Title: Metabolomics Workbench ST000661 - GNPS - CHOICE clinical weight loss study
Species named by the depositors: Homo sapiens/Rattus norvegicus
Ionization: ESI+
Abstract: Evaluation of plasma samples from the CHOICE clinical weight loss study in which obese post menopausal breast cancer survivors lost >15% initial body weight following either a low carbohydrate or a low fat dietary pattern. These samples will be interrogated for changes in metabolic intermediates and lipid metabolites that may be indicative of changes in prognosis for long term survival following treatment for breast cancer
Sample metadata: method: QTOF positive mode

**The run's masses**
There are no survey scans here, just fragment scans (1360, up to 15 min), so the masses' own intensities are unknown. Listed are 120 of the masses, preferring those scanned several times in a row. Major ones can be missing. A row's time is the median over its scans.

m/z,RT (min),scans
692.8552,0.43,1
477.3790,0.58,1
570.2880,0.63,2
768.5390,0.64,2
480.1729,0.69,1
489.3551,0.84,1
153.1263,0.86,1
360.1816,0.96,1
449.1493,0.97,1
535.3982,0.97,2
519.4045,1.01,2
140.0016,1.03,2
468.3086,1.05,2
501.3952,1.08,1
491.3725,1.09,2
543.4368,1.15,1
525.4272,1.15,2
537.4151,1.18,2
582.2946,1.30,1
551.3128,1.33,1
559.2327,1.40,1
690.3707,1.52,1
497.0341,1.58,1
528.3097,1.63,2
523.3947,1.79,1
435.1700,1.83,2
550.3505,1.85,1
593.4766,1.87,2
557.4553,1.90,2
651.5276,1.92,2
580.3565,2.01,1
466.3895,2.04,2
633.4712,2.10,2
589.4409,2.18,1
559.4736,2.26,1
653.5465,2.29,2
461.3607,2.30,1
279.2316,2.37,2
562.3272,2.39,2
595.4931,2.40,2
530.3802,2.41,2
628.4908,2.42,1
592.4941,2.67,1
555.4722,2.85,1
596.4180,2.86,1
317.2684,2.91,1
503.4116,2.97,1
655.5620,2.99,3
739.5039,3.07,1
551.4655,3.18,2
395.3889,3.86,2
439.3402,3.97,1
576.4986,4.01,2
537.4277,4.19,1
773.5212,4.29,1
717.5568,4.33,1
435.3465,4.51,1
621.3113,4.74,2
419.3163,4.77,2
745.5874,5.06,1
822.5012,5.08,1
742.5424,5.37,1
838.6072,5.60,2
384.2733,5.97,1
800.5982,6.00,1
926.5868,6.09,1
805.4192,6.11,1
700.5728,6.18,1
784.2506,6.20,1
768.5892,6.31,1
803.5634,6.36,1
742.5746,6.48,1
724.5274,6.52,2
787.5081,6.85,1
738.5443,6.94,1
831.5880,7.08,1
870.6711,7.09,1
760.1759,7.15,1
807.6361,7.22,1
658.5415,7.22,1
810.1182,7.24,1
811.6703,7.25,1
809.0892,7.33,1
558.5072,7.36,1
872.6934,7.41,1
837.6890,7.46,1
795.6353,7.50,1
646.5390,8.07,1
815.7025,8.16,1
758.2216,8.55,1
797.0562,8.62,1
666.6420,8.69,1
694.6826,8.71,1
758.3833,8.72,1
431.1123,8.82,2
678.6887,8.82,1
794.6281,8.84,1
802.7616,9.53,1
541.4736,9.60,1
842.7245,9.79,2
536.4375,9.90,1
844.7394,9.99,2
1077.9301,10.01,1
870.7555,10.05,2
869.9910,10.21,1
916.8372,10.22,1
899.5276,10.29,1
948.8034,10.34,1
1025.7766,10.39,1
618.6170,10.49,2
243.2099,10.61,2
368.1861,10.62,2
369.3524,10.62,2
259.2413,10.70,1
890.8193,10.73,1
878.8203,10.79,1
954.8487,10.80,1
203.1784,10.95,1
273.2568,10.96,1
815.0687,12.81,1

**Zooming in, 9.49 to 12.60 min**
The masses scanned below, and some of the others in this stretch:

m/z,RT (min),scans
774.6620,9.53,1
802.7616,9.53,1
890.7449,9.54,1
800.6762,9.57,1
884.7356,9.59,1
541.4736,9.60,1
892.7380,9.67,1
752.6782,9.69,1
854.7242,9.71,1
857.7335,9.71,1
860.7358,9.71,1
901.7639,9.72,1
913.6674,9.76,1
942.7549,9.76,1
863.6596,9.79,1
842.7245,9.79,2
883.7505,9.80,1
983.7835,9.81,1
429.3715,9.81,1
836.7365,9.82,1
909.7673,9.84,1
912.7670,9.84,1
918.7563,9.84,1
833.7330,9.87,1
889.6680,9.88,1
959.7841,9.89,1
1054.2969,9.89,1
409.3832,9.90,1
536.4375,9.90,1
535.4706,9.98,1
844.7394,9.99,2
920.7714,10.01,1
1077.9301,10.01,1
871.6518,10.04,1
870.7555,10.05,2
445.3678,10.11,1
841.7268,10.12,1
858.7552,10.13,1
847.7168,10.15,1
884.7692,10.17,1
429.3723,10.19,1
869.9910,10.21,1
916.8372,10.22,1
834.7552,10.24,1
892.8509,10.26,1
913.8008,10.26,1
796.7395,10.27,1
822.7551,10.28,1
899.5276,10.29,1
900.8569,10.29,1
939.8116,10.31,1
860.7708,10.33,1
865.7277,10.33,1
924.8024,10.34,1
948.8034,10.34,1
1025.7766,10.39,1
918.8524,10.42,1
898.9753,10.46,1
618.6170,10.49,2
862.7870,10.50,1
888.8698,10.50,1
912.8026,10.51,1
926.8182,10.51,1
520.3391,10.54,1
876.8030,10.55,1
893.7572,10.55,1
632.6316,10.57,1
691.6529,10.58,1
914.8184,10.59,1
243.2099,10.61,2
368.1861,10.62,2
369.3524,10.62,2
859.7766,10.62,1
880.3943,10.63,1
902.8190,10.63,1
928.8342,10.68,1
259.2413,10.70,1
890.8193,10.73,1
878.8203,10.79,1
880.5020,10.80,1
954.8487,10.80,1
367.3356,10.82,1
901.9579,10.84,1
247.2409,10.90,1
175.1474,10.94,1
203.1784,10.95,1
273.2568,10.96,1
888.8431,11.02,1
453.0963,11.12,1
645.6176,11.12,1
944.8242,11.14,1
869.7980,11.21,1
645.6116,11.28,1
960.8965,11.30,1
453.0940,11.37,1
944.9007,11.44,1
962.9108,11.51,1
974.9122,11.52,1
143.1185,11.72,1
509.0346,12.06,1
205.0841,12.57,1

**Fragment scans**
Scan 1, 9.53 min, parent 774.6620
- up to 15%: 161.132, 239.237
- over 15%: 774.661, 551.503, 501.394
Ion C48H88NO6+, likely [M+NH4]+ of C48H84O6; structure open. Class: Glycerolipids.
Peaks: 774.661: C48H88NO6+ precursor; 551.503: C35H67O4+; 501.394: C32H53O4+

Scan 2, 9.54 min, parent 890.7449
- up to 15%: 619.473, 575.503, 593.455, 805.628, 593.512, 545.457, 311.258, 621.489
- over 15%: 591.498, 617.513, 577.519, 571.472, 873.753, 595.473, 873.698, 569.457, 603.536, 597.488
Best ion formula, uncertain: C52H101NNaO8+. Another ion of the same compound would help confirm this.
Peaks: 617.513: C37H70NaO5+; 593.512: C35H70NaO5+; 571.472: C35H64NaO4+; 545.457: C33H62NaO4+

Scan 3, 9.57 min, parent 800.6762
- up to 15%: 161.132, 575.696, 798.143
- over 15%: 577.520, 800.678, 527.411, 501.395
Best ion formula, uncertain: C50H90NO6+.
Peaks: 800.678: C50H90NO6+ precursor; 577.520: C37H69O4+; 527.411: C34H55O4+; 501.395: C32H53O4+; 161.132: C12H17+

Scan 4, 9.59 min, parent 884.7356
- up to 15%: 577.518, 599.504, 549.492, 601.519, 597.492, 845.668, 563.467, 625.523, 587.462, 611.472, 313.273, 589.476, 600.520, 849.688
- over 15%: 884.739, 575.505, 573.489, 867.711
Best ion formula, uncertain: C55H98NO7+.
Peaks: 884.739: C55H98NO7+ precursor; 867.711: C55H95O7+ (NH3 lost); 625.523: C41H69O4+; 611.472: C39H63O5+; 601.519: C39H69O4+; 600.520: C35H70NO6+; 599.504: C39H67O4+; 597.492: C39H65O4+; 575.505: C37H67O4+; 573.489: C37H65O4+; 563.467: C35H63O5+; 549.492: C38H63NO+•

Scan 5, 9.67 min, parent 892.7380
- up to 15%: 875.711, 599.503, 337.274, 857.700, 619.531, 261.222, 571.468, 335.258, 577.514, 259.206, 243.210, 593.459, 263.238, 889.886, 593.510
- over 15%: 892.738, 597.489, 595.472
triacylglycerol; TG 54:8; C57H94O6; [M+NH4]+.
Peaks: 892.738: C57H98NO6+ precursor; 875.711: C57H95O6+ (NH3 lost); 857.700: C57H93O5+ (H2O + NH3 lost); 619.531: C39H71O5+; 599.503: C39H67O4+; 597.489: C39H65O4+; 595.472: C39H63O4+; 337.274: C21H37O3+; 261.222: C18H29O+

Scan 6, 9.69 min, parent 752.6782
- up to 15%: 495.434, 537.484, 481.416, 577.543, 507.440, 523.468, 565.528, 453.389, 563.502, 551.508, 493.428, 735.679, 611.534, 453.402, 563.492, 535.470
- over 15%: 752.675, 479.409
Composition C46H90NO6+; not identified further.

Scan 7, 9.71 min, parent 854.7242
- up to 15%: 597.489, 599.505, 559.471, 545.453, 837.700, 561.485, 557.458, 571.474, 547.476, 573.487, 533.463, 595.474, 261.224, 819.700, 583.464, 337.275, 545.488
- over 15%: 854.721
Composition C54H96NO6+; not identified further. Class: Glycerolipids.
Peaks: 854.721: C54H96NO6+ precursor; 837.700: C54H93O6+ (NH3 lost); 599.505: C39H67O4+; 597.489: C39H65O4+; 595.474: C39H63O4+; 583.464: C37H61NO4+•; 573.487: C37H65O4+; 571.474: C37H63O4+; 559.471: C36H63O4+; 557.458: C36H61O4+; 533.463: C37H59NO+•; 337.275: C21H37O3+

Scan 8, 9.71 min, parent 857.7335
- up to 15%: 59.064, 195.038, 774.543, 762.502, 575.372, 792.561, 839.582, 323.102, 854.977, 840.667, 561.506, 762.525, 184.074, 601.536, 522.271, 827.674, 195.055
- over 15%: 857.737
Best ion formula, uncertain: C53H97N2O6+. Another ion of the same compound would help confirm this.

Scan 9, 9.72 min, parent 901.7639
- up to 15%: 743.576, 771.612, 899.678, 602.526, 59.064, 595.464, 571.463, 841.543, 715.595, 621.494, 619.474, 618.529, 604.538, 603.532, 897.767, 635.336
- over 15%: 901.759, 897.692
Best ion formula, uncertain: C55H101N2O7+. Another ion of the same compound would help confirm this.

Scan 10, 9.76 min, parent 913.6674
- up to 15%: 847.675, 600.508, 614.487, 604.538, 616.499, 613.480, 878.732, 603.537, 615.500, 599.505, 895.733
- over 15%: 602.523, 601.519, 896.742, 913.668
Appears at about the same time as scan 5, and the two masses fit one molecule, C57H94O6, as [M+NH4]+ there and [M+K]+ here. That would make the ion C57H94KO6+.
Peaks: 913.668: C57H94KO6+ precursor; 602.523: C41H71K+•; 601.519: C39H69O4+

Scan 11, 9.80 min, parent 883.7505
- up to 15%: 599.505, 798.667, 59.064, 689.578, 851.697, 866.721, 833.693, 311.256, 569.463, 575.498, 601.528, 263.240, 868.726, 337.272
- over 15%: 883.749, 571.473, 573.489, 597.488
Best ion formula, uncertain: C55H99N2O6+. Another ion of the same compound would help confirm this.
Peaks: 883.749: C55H99N2O6+ precursor; 599.505: C39H67O4+; 575.498: C32H67N2O6+; 573.489: C37H65O4+; 337.272: C16H37N2O5+

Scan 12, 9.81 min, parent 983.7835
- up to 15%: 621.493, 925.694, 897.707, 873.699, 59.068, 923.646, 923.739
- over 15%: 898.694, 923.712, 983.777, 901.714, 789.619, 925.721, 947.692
Best ion formula, uncertain: C63H103N2O6+. Another ion of the same compound would help confirm this.
Peaks: 983.777: C63H103N2O6+ precursor; 925.721: C60H95NO6+•; 923.712: C61H95O6+ (C2H8N2 lost); 901.714: C62H93O4+; 898.694: C58H92NO6+ (C5H11N lost); 897.707: C58H93N2O5+ (C5H10O lost); 873.699: C57H93O6+; 789.619: C50H81N2O5+

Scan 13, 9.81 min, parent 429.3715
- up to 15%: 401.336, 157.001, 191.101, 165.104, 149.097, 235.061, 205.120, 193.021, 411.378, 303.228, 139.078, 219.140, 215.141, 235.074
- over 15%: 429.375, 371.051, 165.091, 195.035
Best ion formula, uncertain: C29H49O2+. This scan alone may not settle the call.

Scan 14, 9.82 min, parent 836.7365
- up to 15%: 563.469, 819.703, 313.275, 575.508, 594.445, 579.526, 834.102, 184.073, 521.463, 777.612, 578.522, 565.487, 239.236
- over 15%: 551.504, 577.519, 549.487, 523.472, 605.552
Best ion formula, uncertain: C51H98NO7+.
Peaks: 605.552: C39H73O4+; 577.519: C37H69O4+; 575.508: C37H67O4+; 563.469: C35H63O5+; 551.504: C35H67O4+; 549.487: C35H65O4+; 523.472: C33H63O4+; 313.275: C19H37O3+

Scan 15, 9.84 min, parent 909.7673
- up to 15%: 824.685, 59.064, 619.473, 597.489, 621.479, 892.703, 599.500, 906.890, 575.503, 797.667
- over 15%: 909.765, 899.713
Best ion formula, uncertain: C57H101N2O6+. Another ion of the same compound would help confirm this.

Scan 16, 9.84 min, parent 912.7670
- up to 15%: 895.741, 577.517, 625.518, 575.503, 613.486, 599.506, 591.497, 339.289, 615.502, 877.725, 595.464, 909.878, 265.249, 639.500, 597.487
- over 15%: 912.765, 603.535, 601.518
Best ion formula, uncertain: C57H102NO7+.
Peaks: 912.765: C57H102NO7+ precursor; 895.741: C57H99O7+ (NH3 lost); 625.518: C41H69O4+; 615.502: C39H67O5+; 613.486: C39H65O5+; 603.535: C39H71O4+; 601.518: C39H69O4+; 599.506: C39H67O4+; 575.503: C37H67O4+; 339.289: C21H39O3+

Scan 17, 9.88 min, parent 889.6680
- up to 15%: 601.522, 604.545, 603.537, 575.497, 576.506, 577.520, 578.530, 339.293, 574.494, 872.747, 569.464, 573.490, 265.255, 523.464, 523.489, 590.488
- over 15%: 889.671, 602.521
Best ion formula, uncertain: C55H94KO6+.
Peaks: 889.671: C55H94KO6+ precursor; 604.545: C39H72O4+•; 603.537: C39H71O4+; 602.521: C41H71K+•; 601.522: C39H69O4+; 577.520: C37H69O4+; 576.506: C39H69K+•; 575.497: C39H68K+; 573.490: C37H65O4+; 523.489: C37H63O+; 523.464: C35H64K+; 265.255: C18H33O+

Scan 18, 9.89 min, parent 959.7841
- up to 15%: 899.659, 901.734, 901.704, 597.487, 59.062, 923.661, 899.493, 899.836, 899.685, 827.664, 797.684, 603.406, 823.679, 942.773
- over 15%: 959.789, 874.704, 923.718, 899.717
Composition C61H103N2O6+; not identified further. Another ion of the same compound would help confirm this.
Peaks: 959.789: C61H103N2O6+ precursor; 901.734: C59H97O6+ (C2H6N2 lost); 901.704: C57H93N2O6+ (C4H10 lost); 899.717: C59H95O6+ (C2H8N2 lost); 874.704: C57H94O6+•

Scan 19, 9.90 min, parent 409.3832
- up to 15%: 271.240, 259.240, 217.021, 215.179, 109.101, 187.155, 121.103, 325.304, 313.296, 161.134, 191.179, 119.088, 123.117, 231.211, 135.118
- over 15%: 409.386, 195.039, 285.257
Composition C30H49+; not identified further.

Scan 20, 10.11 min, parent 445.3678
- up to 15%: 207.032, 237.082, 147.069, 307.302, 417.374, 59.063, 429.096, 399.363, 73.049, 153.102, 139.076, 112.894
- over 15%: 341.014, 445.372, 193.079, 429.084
Reads as siloxane background ion.

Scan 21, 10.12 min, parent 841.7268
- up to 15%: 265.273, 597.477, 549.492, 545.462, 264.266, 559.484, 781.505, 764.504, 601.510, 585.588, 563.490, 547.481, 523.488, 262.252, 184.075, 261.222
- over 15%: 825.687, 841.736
Best ion formula, uncertain: C54H97O6+. This scan alone may not settle the call.

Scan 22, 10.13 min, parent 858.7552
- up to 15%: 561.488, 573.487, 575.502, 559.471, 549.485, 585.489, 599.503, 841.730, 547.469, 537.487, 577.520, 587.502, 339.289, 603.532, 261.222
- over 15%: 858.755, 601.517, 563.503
triacylglycerol; TG 51:4; C54H96O6; [M+NH4]+.
Peaks: 858.755: C54H100NO6+ precursor; 841.730: C54H97O6+ (NH3 lost); 599.503: C39H67O4+; 587.502: C38H67O4+; 585.489: C38H65O4+; 577.520: C37H69O4+; 563.503: C36H67O4+; 561.488: C36H65O4+; 559.471: C36H63O4+; 537.487: C34H65O4+; 339.289: C21H39O3+; 261.222: C18H29O+

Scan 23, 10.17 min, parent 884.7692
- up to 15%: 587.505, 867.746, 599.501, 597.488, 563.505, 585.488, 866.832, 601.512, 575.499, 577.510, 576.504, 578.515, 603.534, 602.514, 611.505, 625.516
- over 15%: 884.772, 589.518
Composition C56H102NO6+; not identified further. Class: Glycerolipids.
Peaks: 884.772: C56H102NO6+ precursor; 867.746: C56H99O6+ (NH3 lost); 611.505: C40H67O4+; 603.534: C39H71O4+; 602.514: C38H68NO4+; 597.488: C39H65O4+; 587.505: C38H67O4+; 585.488: C38H65O4+; 578.515: C36H68NO4+; 577.510: C36H67NO4+•; 563.505: C36H67O4+

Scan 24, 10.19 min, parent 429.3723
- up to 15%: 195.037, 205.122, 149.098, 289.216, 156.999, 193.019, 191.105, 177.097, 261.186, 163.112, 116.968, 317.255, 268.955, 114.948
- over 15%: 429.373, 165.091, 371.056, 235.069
Best ion formula, uncertain: C29H49O2+. This scan alone may not settle the call.

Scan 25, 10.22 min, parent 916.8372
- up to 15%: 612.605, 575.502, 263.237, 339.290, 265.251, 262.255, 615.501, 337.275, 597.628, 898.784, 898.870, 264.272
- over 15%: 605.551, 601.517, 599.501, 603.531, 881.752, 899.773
Best ion formula, uncertain: C58H110NO6+. The call may need more than this one scan.

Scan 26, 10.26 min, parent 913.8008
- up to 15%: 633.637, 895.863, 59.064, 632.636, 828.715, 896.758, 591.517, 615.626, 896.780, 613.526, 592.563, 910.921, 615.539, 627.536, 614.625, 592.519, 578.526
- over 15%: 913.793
Best ion formula, uncertain: C58H106NO6+. What was isolated is the M+1 isotope of that ion.

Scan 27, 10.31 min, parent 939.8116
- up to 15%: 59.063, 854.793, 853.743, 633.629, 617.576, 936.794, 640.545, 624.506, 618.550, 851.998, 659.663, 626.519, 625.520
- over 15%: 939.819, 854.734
Best ion formula, uncertain: C59H107N2O6+. Another ion of the same compound would help confirm this.
Peaks: 939.819: C59H107N2O6+ precursor; 854.734: C55H98O6+•

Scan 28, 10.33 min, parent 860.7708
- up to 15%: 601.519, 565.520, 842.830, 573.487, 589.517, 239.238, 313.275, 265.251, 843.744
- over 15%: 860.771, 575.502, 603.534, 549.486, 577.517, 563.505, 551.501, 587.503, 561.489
[M+NH4]+ of TG 51:3, C54H98O6 (rule-based lipid annotation). Sum composition; the individual chains are not resolved.
Peaks: 860.771: C54H102NO6+ precursor; 843.744: C54H99O6+ (NH3 lost); 603.534: C39H71O4+; 601.519: C39H69O4+; 587.503: C38H67O4+; 573.487: C37H65O4+; 565.520: C36H69O4+; 563.505: C36H67O4+; 561.489: C36H65O4+; 313.275: C19H37O3+; 239.238: C16H31O+

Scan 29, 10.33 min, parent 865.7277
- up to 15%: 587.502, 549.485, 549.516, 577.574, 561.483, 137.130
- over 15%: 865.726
Elutes with scan 28, and the two masses fit one molecule, C54H98O6, as [M+NH4]+ there and [M+Na]+ here. The ion is then C54H98NaO6+.
Peaks: 865.726: C54H98NaO6+ precursor; 587.502: C36H68NaO4+; 577.574: C42H73+; 549.485: C33H66NaO4+

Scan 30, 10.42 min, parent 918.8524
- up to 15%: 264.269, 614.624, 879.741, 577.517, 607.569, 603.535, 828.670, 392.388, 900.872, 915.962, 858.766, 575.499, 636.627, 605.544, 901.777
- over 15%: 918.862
Best ion formula, uncertain: C58H112NO6+. Class: Glycerolipids.
Peaks: 614.624: C42H80NO+; 607.569: C39H75O4+; 603.535: C39H71O4+; 392.388: C26H50NO+; 264.269: C18H34N+

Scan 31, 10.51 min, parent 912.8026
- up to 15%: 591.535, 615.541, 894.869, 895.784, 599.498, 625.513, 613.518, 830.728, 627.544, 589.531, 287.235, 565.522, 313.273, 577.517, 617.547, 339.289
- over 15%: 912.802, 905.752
Composition C58H106NO6+; not identified further. This scan alone may not settle the call.

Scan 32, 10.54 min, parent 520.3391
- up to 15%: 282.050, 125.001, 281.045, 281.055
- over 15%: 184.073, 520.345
Likely the lipid LPC 18:2 (C26H50NO7P, [M+H]+).
Peaks: 520.345: C26H51NO7P+ precursor; 184.073: C5H15NO4P+

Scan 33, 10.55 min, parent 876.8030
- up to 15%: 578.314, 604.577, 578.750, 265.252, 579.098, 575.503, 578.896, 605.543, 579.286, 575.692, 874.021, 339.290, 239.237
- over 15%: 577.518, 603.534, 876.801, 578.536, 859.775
Level 3: TG 52:2 | C55H102O6 | [M+NH4]+.
Peaks: 876.801: C55H106NO6+ precursor; 859.775: C55H103O6+ (NH3 lost); 603.534: C39H71O4+; 577.518: C37H69O4+; 575.503: C37H67O4+; 339.290: C21H39O3+; 265.252: C18H33O+

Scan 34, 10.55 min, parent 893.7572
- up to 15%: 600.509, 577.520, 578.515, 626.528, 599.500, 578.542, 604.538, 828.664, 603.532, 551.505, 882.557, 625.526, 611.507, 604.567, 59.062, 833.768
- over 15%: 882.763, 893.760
Composition C56H102NaO6+; not identified further. Another ion of the same compound would help confirm this. Some main peaks are unassigned, so the spectrum may be mixed.

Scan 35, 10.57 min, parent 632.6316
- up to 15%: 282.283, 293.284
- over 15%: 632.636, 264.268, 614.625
Best ion formula, uncertain: C42H82NO2+. This scan alone may not settle the call.

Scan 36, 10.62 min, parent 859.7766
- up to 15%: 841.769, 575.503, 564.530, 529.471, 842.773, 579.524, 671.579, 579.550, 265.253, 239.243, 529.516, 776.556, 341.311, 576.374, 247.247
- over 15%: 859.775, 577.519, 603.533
Comes out with scan 33, and the two masses fit one molecule, C55H102O6, as [M+NH4]+ there and [M+H]+ here. That would make the ion C55H103O6+.
Peaks: 859.775: C55H103O6+ precursor; 841.769: C55H101O5+ (H2O lost); 577.519: C37H69O4+; 575.503: C37H67O4+; 265.253: C18H33O+

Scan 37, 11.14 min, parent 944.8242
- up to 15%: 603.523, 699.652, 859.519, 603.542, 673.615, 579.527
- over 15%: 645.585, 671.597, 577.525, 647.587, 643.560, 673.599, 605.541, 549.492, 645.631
Best ion formula, uncertain: C57H111NNaO7+. Another ion of the same compound would help confirm this.
Peaks: 699.652: C43H87O6+; 671.597: C42H80NaO4+; 645.585: C42H77O4+; 605.541: C38H71NO4+•; 603.523: C35H71O7+; 549.492: C35H65O4+

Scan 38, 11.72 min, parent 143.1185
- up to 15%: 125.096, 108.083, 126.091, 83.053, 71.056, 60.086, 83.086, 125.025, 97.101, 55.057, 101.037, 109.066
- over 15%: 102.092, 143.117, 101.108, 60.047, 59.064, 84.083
Best ion formula, uncertain: C7H15N2O+. The call may need more than this one scan.
Peaks: 143.117: C7H15N2O+ precursor; 126.091: C7H12NO+ (NH3 lost); 102.092: C5H12NO+ (C2H3N lost); 101.108: C5H13N2+ (C2H2O lost)

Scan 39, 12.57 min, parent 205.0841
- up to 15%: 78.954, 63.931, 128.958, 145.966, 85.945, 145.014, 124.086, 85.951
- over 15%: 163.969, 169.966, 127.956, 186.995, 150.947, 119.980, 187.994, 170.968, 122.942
Reads as inorganic or metal-containing ion.

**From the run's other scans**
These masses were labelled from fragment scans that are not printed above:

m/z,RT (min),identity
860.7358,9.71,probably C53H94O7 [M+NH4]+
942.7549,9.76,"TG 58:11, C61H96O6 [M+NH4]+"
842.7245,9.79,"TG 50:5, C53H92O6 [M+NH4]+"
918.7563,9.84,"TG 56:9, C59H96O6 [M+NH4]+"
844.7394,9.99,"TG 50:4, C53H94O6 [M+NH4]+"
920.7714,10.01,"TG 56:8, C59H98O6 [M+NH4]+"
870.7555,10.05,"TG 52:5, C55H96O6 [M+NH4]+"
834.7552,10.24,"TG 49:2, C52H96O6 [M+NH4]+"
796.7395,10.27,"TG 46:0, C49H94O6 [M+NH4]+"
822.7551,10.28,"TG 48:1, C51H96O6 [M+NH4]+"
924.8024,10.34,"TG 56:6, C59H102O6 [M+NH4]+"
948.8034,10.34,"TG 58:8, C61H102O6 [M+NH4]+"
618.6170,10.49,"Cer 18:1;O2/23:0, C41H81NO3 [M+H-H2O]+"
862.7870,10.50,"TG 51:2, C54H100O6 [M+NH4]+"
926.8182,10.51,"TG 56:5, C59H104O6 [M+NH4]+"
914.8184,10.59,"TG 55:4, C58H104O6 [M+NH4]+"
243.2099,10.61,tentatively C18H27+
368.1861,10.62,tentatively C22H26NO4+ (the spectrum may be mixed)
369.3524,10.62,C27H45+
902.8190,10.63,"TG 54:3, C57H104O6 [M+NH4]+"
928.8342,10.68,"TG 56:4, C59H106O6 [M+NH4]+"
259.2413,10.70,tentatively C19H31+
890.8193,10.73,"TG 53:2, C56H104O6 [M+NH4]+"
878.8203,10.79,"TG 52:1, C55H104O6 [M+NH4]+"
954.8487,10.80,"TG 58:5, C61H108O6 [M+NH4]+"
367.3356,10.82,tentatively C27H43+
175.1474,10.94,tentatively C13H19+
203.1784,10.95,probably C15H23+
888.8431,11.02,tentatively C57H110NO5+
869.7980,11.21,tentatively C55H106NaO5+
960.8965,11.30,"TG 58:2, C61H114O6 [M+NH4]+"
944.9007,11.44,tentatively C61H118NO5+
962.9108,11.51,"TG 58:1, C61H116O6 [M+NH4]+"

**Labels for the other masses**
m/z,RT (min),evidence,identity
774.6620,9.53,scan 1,probably C48H84O6 [M+NH4]+
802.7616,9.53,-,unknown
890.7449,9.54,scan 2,tentatively C52H101NNaO8+
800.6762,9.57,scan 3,tentatively C50H90NO6+
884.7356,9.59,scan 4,tentatively C55H98NO7+
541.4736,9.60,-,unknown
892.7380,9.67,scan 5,"TG 54:8, C57H94O6 [M+NH4]+"
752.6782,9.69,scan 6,probably C46H90NO6+
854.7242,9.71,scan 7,C54H96NO6+
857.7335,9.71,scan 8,tentatively C53H97N2O6+
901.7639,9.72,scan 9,tentatively C55H101N2O7+
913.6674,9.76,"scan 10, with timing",probably [M+K]+ of the molecule that gives 892.7380 (TG 54:8)
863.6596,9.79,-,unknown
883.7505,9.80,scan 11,tentatively C55H99N2O6+
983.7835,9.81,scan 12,tentatively C63H103N2O6+
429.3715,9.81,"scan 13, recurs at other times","tentatively C29H49O2+ (perhaps background, or a peak's tail)"
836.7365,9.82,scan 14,tentatively C51H98NO7+
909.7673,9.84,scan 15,tentatively C57H101N2O6+
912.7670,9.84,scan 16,tentatively C57H102NO7+
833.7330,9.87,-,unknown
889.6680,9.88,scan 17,tentatively C55H94KO6+
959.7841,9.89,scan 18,probably C61H103N2O6+
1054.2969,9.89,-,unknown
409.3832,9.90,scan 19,probably C30H49+
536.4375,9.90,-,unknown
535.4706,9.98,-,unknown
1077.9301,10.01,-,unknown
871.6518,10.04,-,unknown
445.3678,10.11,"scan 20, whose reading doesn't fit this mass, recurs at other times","unknown (perhaps background, or a peak's tail)"
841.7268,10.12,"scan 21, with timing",probably [M+H]+ of the molecule that gives 858.7552 (TG 51:4)
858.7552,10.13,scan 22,"TG 51:4, C54H96O6 [M+NH4]+"
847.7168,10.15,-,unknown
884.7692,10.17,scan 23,C56H102NO6+
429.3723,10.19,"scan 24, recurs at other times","tentatively C29H49O2+ (perhaps background, or a peak's tail)"
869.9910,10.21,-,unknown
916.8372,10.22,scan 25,tentatively C58H110NO6+
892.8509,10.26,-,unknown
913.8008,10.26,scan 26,perhaps an isotope peak of C58H106NO6+
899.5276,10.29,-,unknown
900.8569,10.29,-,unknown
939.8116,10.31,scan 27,tentatively C59H107N2O6+
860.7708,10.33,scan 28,"TG 51:3, C54H98O6 [M+NH4]+"
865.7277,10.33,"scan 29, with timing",probably [M+Na]+ of the molecule that gives 860.7708 (TG 51:3)
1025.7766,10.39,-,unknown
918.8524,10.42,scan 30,tentatively C58H112NO6+
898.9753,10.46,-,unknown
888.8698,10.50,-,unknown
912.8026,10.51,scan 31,probably C58H106NO6+
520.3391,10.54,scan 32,"likely LPC 18:2, C26H50NO7P [M+H]+"
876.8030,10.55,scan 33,"TG 52:2, C55H102O6 [M+NH4]+"
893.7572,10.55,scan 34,probably C56H102NaO6+ (the spectrum may be mixed)
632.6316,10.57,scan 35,tentatively C42H82NO2+
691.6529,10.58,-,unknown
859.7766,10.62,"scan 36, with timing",probably [M+H]+ of the molecule that gives 876.8030 (TG 52:2)
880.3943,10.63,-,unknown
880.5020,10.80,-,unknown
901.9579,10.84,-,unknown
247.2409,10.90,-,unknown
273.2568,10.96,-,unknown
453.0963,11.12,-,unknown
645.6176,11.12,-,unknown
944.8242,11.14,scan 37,tentatively C57H111NNaO7+
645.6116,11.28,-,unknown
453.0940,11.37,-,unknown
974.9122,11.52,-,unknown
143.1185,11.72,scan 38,tentatively C7H15N2O+
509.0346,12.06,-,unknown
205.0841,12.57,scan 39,probably an inorganic or metal-containing ion

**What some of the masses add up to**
- At 9.67 min, 2 masses probably come from one molecule, TG 54:8 (C57H94O6): 892.7380 [M+NH4]+ and 913.6674 [M+K]+.
- At 10.13 min, 2 masses probably come from one molecule, TG 51:4 (C54H96O6): 858.7552 [M+NH4]+ and 841.7268 [M+H]+.
- At 10.33 min, 2 masses probably come from one molecule, TG 51:3 (C54H98O6): 860.7708 [M+NH4]+ and 865.7277 [M+Na]+.
- At 10.55 min, 2 masses probably come from one molecule, TG 52:2 (C55H102O6): 876.8030 [M+NH4]+ and 859.7766 [M+H]+.